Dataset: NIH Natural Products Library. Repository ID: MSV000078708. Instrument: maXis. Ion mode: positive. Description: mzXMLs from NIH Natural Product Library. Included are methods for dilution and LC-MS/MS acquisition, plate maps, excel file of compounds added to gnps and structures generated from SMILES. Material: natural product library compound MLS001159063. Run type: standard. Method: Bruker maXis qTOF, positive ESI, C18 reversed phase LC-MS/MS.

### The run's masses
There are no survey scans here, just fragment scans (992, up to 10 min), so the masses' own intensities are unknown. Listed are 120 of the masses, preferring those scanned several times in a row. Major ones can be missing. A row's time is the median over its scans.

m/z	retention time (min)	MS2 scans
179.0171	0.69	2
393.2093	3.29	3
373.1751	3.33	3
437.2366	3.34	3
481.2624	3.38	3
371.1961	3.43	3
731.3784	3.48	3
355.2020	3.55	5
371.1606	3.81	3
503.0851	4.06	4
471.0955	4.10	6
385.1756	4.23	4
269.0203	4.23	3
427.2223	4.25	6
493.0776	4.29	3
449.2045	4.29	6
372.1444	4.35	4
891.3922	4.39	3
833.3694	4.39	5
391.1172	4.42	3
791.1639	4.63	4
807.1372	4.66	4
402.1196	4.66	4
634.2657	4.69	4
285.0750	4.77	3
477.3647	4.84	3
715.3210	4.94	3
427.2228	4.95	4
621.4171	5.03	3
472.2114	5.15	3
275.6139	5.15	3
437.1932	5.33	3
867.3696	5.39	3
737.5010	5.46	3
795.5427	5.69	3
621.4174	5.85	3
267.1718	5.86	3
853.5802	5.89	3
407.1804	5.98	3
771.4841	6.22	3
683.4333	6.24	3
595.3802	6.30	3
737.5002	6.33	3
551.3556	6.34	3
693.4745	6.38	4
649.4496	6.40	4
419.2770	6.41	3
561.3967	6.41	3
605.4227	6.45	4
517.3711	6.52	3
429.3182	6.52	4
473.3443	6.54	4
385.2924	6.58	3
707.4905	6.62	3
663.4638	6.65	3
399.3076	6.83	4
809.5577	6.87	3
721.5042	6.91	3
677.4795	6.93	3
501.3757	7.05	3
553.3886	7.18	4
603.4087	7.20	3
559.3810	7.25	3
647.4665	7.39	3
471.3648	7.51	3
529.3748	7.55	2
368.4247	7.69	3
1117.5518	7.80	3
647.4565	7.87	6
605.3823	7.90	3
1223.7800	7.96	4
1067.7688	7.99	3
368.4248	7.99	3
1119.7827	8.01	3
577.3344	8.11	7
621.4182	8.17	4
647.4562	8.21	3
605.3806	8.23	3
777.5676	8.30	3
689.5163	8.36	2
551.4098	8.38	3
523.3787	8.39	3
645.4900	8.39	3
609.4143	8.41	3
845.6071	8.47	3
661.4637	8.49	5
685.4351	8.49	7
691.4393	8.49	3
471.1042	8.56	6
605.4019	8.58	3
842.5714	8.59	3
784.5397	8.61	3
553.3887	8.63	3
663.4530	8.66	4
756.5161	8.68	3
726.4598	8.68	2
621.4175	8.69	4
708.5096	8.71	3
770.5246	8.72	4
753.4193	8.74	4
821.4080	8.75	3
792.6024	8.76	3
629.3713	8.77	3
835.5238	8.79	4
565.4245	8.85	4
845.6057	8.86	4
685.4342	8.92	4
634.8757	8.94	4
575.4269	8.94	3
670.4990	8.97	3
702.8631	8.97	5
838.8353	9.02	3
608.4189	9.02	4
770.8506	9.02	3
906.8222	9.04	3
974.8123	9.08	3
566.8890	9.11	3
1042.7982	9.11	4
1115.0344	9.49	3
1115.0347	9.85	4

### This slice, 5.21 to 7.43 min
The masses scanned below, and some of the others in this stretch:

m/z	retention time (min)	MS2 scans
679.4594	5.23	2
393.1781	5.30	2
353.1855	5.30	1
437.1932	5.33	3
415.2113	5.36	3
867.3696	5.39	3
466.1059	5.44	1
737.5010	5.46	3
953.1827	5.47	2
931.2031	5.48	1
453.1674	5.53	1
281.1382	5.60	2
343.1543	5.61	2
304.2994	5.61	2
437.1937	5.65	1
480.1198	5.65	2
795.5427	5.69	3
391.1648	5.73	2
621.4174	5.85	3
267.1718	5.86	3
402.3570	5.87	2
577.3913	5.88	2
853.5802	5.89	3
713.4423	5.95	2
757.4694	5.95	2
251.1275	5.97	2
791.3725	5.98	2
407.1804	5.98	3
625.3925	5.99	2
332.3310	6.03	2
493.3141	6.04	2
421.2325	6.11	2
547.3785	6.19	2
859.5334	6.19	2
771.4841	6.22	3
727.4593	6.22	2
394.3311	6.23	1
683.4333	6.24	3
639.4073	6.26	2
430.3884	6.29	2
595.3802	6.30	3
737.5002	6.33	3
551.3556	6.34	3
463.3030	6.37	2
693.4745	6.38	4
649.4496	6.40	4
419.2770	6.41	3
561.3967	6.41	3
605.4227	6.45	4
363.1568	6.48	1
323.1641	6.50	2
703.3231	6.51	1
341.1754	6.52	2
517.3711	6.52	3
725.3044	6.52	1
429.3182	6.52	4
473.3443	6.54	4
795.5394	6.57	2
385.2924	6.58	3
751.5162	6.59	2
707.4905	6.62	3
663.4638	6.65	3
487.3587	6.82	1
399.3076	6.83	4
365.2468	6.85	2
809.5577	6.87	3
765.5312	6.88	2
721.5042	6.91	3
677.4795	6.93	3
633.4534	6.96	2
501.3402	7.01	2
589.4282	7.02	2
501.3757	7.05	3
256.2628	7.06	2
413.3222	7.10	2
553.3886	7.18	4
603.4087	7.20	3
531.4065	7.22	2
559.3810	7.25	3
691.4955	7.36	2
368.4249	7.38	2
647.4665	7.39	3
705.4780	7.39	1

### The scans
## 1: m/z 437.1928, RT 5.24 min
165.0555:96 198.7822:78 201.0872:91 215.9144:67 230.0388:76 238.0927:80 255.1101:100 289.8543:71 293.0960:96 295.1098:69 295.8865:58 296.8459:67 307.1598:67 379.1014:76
Tentative composition C24H30NaO6+. This scan alone may not settle the call. Much of the strong signal is not assigned to this ion.

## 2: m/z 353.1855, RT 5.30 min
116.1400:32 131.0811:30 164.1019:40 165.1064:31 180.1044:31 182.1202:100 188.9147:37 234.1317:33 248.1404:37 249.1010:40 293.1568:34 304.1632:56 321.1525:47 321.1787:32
Tentative composition C21H25N2O3+. Much of the strong signal is not assigned to this ion.

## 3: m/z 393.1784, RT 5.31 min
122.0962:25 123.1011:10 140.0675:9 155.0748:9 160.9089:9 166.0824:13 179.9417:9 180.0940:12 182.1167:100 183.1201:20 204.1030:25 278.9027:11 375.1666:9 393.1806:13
Unassigned.

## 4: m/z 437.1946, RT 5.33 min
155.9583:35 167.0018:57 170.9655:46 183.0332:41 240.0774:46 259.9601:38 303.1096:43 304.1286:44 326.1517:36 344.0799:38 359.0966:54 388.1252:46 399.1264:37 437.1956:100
Tentative composition C24H30NaO6+. This scan alone may not settle the call. Much of the strong signal is not assigned to this ion.

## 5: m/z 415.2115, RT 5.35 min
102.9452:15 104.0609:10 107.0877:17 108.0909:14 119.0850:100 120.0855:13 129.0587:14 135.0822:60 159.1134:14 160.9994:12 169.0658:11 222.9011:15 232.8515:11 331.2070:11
Tentative composition C24H31O6+.
Peaks:
  169.0658 C12H9O+
  135.0822 C9H11O+
  119.0850 C9H11+
  107.0877 C8H11+

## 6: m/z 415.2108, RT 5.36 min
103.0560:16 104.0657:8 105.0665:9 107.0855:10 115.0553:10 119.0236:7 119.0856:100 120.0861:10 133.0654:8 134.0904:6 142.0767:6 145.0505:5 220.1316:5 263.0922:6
C22H32O6, [M+Na]+: CC(=O)OCC(=CC(=O)O)CCC1C(C=O)=CC(O)C2C(C)(C)CCCC12C or an isomer (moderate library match).
Peaks:
  133.0654 C9H9O+
  119.0856 C9H11+
  115.0553 C9H7+
  107.0855 C8H11+
  103.0560 C8H7+

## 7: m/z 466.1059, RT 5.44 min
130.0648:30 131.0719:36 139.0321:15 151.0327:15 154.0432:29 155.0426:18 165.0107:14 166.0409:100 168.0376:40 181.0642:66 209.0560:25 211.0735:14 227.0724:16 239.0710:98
[M+H]+ of C25H20ClNO6; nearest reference Cc1c(OCC(=O)NC(Cc2ccc(Cl)cc2)C(=O)O)ccc2c1oc(=O)c1ccccc12, or a close isomer.
Peaks:
  227.0724 C14H11O3+
  166.0409 C9H9ClN+
  154.0432 C8H9ClN+
  151.0327 C9H8Cl+
  139.0321 C8H8Cl+
  131.0719 C6H11O3+
  130.0648 C9H8N+

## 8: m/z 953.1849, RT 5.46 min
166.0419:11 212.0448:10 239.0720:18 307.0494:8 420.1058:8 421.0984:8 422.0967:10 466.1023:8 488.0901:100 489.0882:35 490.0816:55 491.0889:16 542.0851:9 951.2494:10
Elutes with scan 7, and together they fit one molecule, C25H20ClNO6, as [M+H]+ there and [2M+Na]+ here. [2M+Na]+ of C25H20ClNO6; best candidate, uncertain: Cc1c(OCC(=O)NC(Cc2ccc(Cl)cc2)C(=O)O)ccc2c1oc(=O)c1ccccc12. Likely class: Carboxylic acids and derivatives. This ion alone may not settle the call.
Peaks:
  212.0448 C8H12ClNNaO2+
  166.0419 C9H9ClN+

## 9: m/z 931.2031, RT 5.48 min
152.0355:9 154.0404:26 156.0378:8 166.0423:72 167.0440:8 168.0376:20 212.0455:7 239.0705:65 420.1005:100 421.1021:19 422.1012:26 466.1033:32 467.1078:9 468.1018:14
Elutes with scan 7, and together they fit one molecule, C25H20ClNO6, as [M+H]+ there and [2M+H]+ here. [2M+H]+ of C25H20ClNO6; best candidate, uncertain: Cc1c(OCC(=O)NC(Cc2ccc(Cl)cc2)C(=O)O)ccc2c1oc(=O)c1ccccc12. This ion alone may not settle the call.
Peaks:
  166.0423 C9H9ClN+
  152.0355 C7H6NO3+

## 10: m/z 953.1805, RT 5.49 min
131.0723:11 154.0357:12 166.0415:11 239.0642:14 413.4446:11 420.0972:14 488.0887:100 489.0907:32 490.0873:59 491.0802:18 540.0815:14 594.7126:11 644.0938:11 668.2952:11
Comes out with scan 7, and the two masses fit one molecule, C25H20ClNO6, as [M+H]+ there and [2M+Na]+ here. [2M+Na]+ of C25H20ClNO6; best candidate, uncertain: Cc1c(OCC(=O)NC(Cc2ccc(Cl)cc2)C(=O)O)ccc2c1oc(=O)c1ccccc12. This ion alone may not settle the call.
Peaks:
  154.0357 C3H8NO6+
  131.0723 C6H11O3+

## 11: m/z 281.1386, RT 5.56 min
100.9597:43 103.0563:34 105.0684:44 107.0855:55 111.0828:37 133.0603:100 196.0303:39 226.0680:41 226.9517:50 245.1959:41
Tentative composition C15H21O5+. This scan alone may not settle the call. Much of the strong signal is not assigned to this ion.

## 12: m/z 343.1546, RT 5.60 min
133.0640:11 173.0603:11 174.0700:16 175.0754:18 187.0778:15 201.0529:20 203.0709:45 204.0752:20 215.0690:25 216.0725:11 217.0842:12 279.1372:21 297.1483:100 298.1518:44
C20H23O5+; most likely C20H22O5 as [M+H]+. No structure assigned.
Peaks:
  297.1483 C19H21O3+ (CH2O2 lost)
  279.1372 C19H19O2+ (CH2O2 + H2O lost)
  217.0842 C13H13O3+ (C7H10O2 lost)
  215.0690 C13H11O3+ (C7H12O2 lost)
  203.0709 C12H11O3+ (C8H12O2 lost)
  201.0529 C12H9O3+ (C8H14O2 lost)
  187.0778 C12H11O2+ (C8H12O3 lost)
  175.0754 C11H11O2+ (C9H12O3 lost)
  173.0603 C11H9O2+ (C9H14O3 lost)
  133.0640 C9H9O+
Structure candidates for C20H22O5 [M+H]+, most likely first:
  Cc1c(CC(=O)O)c(=O)oc2cc3c(cc12)CCC1(CCCCC1)O3 0.38
  none of these 0.62

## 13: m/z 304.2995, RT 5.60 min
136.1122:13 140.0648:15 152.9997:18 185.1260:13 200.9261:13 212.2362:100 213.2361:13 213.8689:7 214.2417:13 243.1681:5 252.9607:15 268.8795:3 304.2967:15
Ion formula C21H38N+; adduct and structure open.
Peaks:
  212.2362 C14H30N+ (C7H8 lost)
  136.1122 C9H14N+ (C12H24 lost)

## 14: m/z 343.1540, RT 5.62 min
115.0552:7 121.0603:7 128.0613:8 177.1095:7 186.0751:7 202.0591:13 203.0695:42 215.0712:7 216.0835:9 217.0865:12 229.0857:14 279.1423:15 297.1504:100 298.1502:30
C20H23O5+; most likely C20H22O5 as [M+H]+. No structure assigned.
Peaks:
  297.1504 C19H21O3+ (CH2O2 lost)
  229.0857 C14H13O3+ (C6H10O2 lost)
  217.0865 C13H13O3+ (C7H10O2 lost)
  215.0712 C13H11O3+ (C7H12O2 lost)
  203.0695 C12H11O3+ (C8H12O2 lost)
  115.0552 C9H7+

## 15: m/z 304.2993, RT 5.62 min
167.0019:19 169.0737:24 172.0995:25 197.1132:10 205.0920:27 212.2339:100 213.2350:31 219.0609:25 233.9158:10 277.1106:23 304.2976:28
Tentative composition C21H38N+. Much of the strong signal is not assigned to this ion.

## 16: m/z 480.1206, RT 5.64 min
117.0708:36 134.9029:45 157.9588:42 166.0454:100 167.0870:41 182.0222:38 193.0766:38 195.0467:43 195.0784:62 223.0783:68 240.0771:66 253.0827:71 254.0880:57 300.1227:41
Tentative composition C26H23ClNO6+.
Peaks:
  300.1227 C17H18NO4+ (C9H5ClO2 lost)
  223.0783 C15H11O2+
  195.0467 C13H7O2+
  193.0766 C12H14Cl+
  167.0870 C13H11+
  117.0708 C9H9+

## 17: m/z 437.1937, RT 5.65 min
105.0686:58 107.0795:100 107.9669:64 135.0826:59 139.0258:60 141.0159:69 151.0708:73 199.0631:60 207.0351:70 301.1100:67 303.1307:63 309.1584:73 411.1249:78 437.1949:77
Tentative composition C24H30NaO6+. This ion alone may not settle the call. Much of the strong signal is not assigned to this ion.

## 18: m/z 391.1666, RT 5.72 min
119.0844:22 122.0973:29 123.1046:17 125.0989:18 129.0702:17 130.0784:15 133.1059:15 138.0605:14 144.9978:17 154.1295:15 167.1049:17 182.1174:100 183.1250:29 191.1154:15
Fragments with one fitting formula: 122.0973 C8H12N+. Ranked ion formulas (unconfirmed): C20H27N2O4S+ 0.11.

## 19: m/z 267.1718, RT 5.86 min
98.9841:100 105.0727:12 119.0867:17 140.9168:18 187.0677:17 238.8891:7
Ion formula C12H28O4P+; adduct and structure open.
Peaks:
  119.0867 C9H11+
  98.9841 H4O4P+ (C12H24 lost)
Structure candidates for C12H27O4P [M+H]+, most likely first:
  Tributyl phosphate, CCCCOP(=O)(OCCCC)OCCCC 0.20
  Triisobutyl phosphate, CC(C)COP(=O)(OCC(C)C)OCC(C)C 0.05
  none of these 0.75

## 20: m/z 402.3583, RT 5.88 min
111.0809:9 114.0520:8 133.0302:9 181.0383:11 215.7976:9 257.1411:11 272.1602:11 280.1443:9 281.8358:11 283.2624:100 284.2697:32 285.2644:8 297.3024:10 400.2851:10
Tentative composition C23H48NO4+. This scan alone may not settle the call.
Peaks:
  283.2624 C18H35O2+ (C5H13NO2 lost)
  111.0809 C7H11O+

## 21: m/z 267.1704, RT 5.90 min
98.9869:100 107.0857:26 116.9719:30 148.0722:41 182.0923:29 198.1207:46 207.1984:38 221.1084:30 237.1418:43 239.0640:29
Ion formula C12H28O4P+; adduct and structure open. This scan alone may not settle the call. Much of the strong signal is not assigned to this ion.

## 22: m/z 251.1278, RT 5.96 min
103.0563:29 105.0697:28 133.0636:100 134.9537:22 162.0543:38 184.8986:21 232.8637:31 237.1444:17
C14H19O4+; most likely C14H18O4 as [M+H]+. No structure assigned.
Peaks:
  133.0636 C9H9O+ (C5H10O3 lost)
  105.0697 C8H9+ (C6H10O4 lost)
  103.0563 C8H7+ (C6H12O4 lost)

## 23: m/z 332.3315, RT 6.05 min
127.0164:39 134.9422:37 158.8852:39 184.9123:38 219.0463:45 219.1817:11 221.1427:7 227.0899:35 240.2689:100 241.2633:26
Tentatively Benzyl-dimethyl-tetradecylammonium, CCCCCCCCCCCCCC[N+](C)(C)Cc1ccccc1 or a related isomer (C23H42N, [M]+). Much of the strong signal is not assigned to this ion.

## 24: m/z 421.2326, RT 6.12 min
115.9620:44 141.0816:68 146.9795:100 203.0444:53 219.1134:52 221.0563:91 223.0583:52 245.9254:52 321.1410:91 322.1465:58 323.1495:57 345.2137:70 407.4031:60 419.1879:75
Ion formula C18H39NaO7P+; adduct and structure open.

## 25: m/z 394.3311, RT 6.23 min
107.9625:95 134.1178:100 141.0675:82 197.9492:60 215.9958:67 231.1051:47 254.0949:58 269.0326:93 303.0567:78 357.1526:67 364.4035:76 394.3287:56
Tentative composition C24H44NO3+. Much of the strong signal is not assigned to this ion.

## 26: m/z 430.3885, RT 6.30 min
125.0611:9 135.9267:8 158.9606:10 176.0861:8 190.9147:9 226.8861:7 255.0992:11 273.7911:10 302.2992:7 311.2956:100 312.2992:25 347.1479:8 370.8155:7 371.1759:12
Tentative composition C25H52NO4+.
Peaks:
  311.2956 C20H39O2+ (C5H13NO2 lost)
  125.0611 C7H9O2+

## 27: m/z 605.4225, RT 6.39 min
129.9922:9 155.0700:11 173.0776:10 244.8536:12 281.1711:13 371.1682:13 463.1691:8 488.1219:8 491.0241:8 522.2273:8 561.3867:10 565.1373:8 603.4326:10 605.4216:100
Tentative composition C30H62NaO10+. This ion alone may not settle the call.

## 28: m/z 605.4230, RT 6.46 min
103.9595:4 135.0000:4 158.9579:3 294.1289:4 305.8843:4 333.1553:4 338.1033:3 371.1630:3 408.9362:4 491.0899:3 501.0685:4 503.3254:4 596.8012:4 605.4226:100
Tentative composition C30H62NaO10+. This ion alone may not settle the call.

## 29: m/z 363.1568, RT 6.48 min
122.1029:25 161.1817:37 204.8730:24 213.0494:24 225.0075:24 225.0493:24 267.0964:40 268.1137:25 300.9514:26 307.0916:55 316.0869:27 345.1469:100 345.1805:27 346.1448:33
Ion formula C21H24NaO4+; adduct and structure open. This ion alone may not settle the call. Much of the strong signal is not assigned to this ion.

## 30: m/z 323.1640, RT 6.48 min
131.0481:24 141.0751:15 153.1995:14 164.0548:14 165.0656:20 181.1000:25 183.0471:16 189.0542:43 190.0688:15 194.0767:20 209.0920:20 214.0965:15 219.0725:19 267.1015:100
Tentative composition C21H23O3+. Much of the strong signal is not assigned to this ion.

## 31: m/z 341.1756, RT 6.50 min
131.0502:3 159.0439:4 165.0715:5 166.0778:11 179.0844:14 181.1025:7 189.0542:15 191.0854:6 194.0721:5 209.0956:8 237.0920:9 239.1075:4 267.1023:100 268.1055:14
C21H25O4+; most likely C21H24O4 as [M+H]+. No structure assigned.
Peaks:
  267.1023 C17H15O3+ (C4H10O lost)
  239.1075 C16H15O2+ (C5H10O2 lost)
  237.0920 C16H13O2+ (C5H12O2 lost)
  209.0956 C15H13O+ (C6H12O3 lost)
  191.0854 C15H11+ (C6H14O4 lost)
  189.0542 C11H9O3+ (C10H16O lost)
  181.1025 C14H13+ (C7H12O4 lost)
  179.0844 C14H11+ (C7H14O4 lost)
  165.0715 C13H9+ (C8H16O4 lost)
Structure candidates for C21H24O4 [M+H]+, most likely first:
  COc1cc(CCc2ccccc2)c(C(=O)O)c(O)c1CC=C(C)C 0.16
  none of these 0.84

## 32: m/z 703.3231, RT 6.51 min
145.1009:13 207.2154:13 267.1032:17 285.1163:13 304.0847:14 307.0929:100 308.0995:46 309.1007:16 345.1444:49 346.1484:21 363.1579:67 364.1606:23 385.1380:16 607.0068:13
Comes out with scan 31, and together they fit one molecule, C21H24O4, as [M+H]+ there and [2M+Na]+ here. Without that clue: Ranked ion formulas (unconfirmed): C39H47N2O10+ 0.09.

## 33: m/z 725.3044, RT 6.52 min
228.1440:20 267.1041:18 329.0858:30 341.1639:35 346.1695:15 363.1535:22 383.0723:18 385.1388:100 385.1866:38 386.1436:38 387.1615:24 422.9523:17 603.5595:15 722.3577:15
No confident match or formula.

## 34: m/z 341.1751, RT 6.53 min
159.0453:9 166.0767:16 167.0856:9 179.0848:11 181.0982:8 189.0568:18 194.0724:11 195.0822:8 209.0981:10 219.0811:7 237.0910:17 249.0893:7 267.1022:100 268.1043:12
C21H25O4+; most likely C21H24O4 as [M+H]+. No structure assigned.
Peaks:
  267.1022 C17H15O3+ (C4H10O lost)
  237.0910 C16H13O2+ (C5H12O2 lost)
  209.0981 C15H13O+ (C6H12O3 lost)
  195.0822 C14H11O+ (C7H14O3 lost)
  189.0568 C11H9O3+ (C10H16O lost)
  179.0848 C14H11+ (C7H14O4 lost)
  167.0856 C13H11+ (C8H14O4 lost)
  159.0453 C10H7O2+ (C11H18O2 lost)
Structure candidates for C21H24O4 [M+H]+, most likely first:
  COc1cc(CCc2ccccc2)c(C(=O)O)c(O)c1CC=C(C)C 0.16
  none of these 0.84

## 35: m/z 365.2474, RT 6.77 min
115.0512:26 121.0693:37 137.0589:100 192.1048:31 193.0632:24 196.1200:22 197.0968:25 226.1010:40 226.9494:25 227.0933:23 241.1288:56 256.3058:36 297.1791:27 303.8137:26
Tentative composition C25H33O2+. Much of the strong signal is not assigned to this ion.

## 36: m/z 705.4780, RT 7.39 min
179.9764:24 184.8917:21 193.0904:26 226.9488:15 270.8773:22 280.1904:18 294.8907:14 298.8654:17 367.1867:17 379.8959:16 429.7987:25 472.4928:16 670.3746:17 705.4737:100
No confident match or formula.

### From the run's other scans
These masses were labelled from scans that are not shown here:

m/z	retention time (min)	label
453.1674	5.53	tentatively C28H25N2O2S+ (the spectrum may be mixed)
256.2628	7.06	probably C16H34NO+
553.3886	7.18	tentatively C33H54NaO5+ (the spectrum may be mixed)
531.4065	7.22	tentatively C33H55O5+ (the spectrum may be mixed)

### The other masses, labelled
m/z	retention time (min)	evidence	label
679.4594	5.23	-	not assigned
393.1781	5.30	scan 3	not assigned
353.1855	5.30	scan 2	tentatively C21H25N2O3+ (the spectrum may be mixed)
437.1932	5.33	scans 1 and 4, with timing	tentatively C24H30NaO6+ (the spectrum may be mixed), though it may just be [M+2Na-H]+ of the molecule that gives 415.2113 (C22H32O6)
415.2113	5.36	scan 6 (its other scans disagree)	tentatively CC(=O)OCC(=CC(=O)O)CCC1C(C=O)=CC(O)C2C(C)(C)CCCC12C or an isomer, C22H32O6 [M+Na]+
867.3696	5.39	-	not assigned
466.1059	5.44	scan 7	tentatively Cc1c(OCC(=O)NC(Cc2ccc(Cl)cc2)C(=O)O)ccc2c1oc(=O)c1ccccc12 or an isomer, C25H20ClNO6 [M+H]+
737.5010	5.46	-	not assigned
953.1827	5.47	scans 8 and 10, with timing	probably [2M+Na]+ of the molecule that gives 466.1059 (C25H20ClNO6)
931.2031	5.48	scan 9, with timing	probably [2M+H]+ of the molecule that gives 466.1059 (C25H20ClNO6)
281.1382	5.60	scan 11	tentatively C15H21O5+ (the spectrum may be mixed)
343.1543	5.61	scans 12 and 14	probably C20H22O5 [M+H]+
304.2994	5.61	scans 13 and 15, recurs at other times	C21H38N+ (perhaps background, or a peak's tail)
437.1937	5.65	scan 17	tentatively C24H30NaO6+ (the spectrum may be mixed)
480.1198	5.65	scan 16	tentatively C26H23ClNO6+
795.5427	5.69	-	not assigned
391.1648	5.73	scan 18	not assigned
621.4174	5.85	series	likely an ethoxylated polymer, one of a series with steps of C2H4O
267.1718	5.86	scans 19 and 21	C12H28O4P+
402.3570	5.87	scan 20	tentatively C23H48NO4+
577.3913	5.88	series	likely an ethoxylated polymer, one of a series with steps of C2H4O
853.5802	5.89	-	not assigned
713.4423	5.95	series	likely an ethoxylated polymer, one of a series with steps of C2H4O
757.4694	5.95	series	likely an ethoxylated polymer, one of a series with steps of C2H4O
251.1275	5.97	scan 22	probably C14H18O4 [M+H]+
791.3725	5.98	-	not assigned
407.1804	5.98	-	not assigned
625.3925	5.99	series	likely an ethoxylated polymer, one of a series with steps of C2H4O
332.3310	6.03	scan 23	tentatively Benzyl-dimethyl-tetradecylammonium or an isomer, C23H42N [M]+ (the spectrum may be mixed), usually a lab contaminant
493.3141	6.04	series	likely an ethoxylated polymer, one of a series with steps of C2H4O
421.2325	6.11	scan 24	probably C18H39NaO7P+
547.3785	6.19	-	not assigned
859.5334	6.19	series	likely an ethoxylated polymer, one of a series with steps of C2H4O
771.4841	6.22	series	likely an ethoxylated polymer, one of a series with steps of C2H4O
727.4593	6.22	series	likely an ethoxylated polymer, one of a series with steps of C2H4O
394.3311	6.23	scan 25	tentatively C24H44NO3+ (the spectrum may be mixed)
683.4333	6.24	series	likely an ethoxylated polymer, one of a series with steps of C2H4O
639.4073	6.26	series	likely an ethoxylated polymer, one of a series with steps of C2H4O
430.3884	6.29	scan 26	tentatively C25H52NO4+
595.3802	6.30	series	likely an ethoxylated polymer, one of a series with steps of C2H4O
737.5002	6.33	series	likely an ethoxylated polymer, one of a series with steps of C2H4O
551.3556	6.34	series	likely an ethoxylated polymer, one of a series with steps of C2H4O
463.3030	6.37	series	likely an ethoxylated polymer, one of a series with steps of C2H4O
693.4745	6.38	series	likely an ethoxylated polymer, one of a series with steps of C2H4O
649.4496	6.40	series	likely an ethoxylated polymer, one of a series with steps of C2H4O
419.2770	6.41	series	likely an ethoxylated polymer, one of a series with steps of C2H4O
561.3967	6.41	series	likely an ethoxylated polymer, one of a series with steps of C2H4O
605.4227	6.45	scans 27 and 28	tentatively C30H62NaO10+, in a PEG-type series, so probably a contaminant
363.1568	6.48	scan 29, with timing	probably [M+Na]+ of the molecule that gives 341.1754 (C21H24O4)
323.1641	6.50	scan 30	tentatively C21H23O3+ (the spectrum may be mixed)
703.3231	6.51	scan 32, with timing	probably [2M+Na]+ of the molecule that gives 341.1754 (C21H24O4)
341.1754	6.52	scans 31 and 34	probably C21H24O4 [M+H]+
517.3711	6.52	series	likely an ethoxylated polymer, one of a series with steps of C2H4O
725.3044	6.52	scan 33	not assigned
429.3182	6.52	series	likely an ethoxylated polymer, one of a series with steps of C2H4O
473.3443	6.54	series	likely an ethoxylated polymer, one of a series with steps of C2H4O
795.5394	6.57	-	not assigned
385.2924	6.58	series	likely an ethoxylated polymer, one of a series with steps of C2H4O
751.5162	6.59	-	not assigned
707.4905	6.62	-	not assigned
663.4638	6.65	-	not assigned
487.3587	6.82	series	likely an ethoxylated polymer, one of a series with steps of C2H4O
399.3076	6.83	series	likely an ethoxylated polymer, one of a series with steps of C2H4O
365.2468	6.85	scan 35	tentatively C25H33O2+ (the spectrum may be mixed)
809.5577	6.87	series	likely an ethoxylated polymer, one of a series with steps of C2H4O
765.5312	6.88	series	likely an ethoxylated polymer, one of a series with steps of C2H4O
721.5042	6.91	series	likely an ethoxylated polymer, one of a series with steps of C2H4O
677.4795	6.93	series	likely an ethoxylated polymer, one of a series with steps of C2H4O
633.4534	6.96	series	likely an ethoxylated polymer, one of a series with steps of C2H4O
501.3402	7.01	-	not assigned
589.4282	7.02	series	likely an ethoxylated polymer, one of a series with steps of C2H4O
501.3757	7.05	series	likely an ethoxylated polymer, one of a series with steps of C2H4O
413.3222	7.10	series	likely an ethoxylated polymer, one of a series with steps of C2H4O
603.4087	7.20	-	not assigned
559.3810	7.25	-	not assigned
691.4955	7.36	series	likely an ethoxylated polymer, one of a series with steps of C2H4O
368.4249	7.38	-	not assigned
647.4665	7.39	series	likely an ethoxylated polymer, one of a series with steps of C2H4O
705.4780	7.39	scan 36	not assigned

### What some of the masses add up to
- At 5.44 min, 3 masses probably come from one molecule, tentatively Cc1c(OCC(=O)NC(Cc2ccc(Cl)cc2)C(=O)O)ccc2c1oc(=O)c1ccccc12 or an isomer (C25H20ClNO6): 466.1059 [M+H]+, 931.2031 [2M+H]+ and 953.1827 [2M+Na]+.
- At 6.52 min, 3 masses probably come from one molecule, C21H24O4: 341.1754 [M+H]+, 363.1568 [M+Na]+ and 703.3231 [2M+Na]+.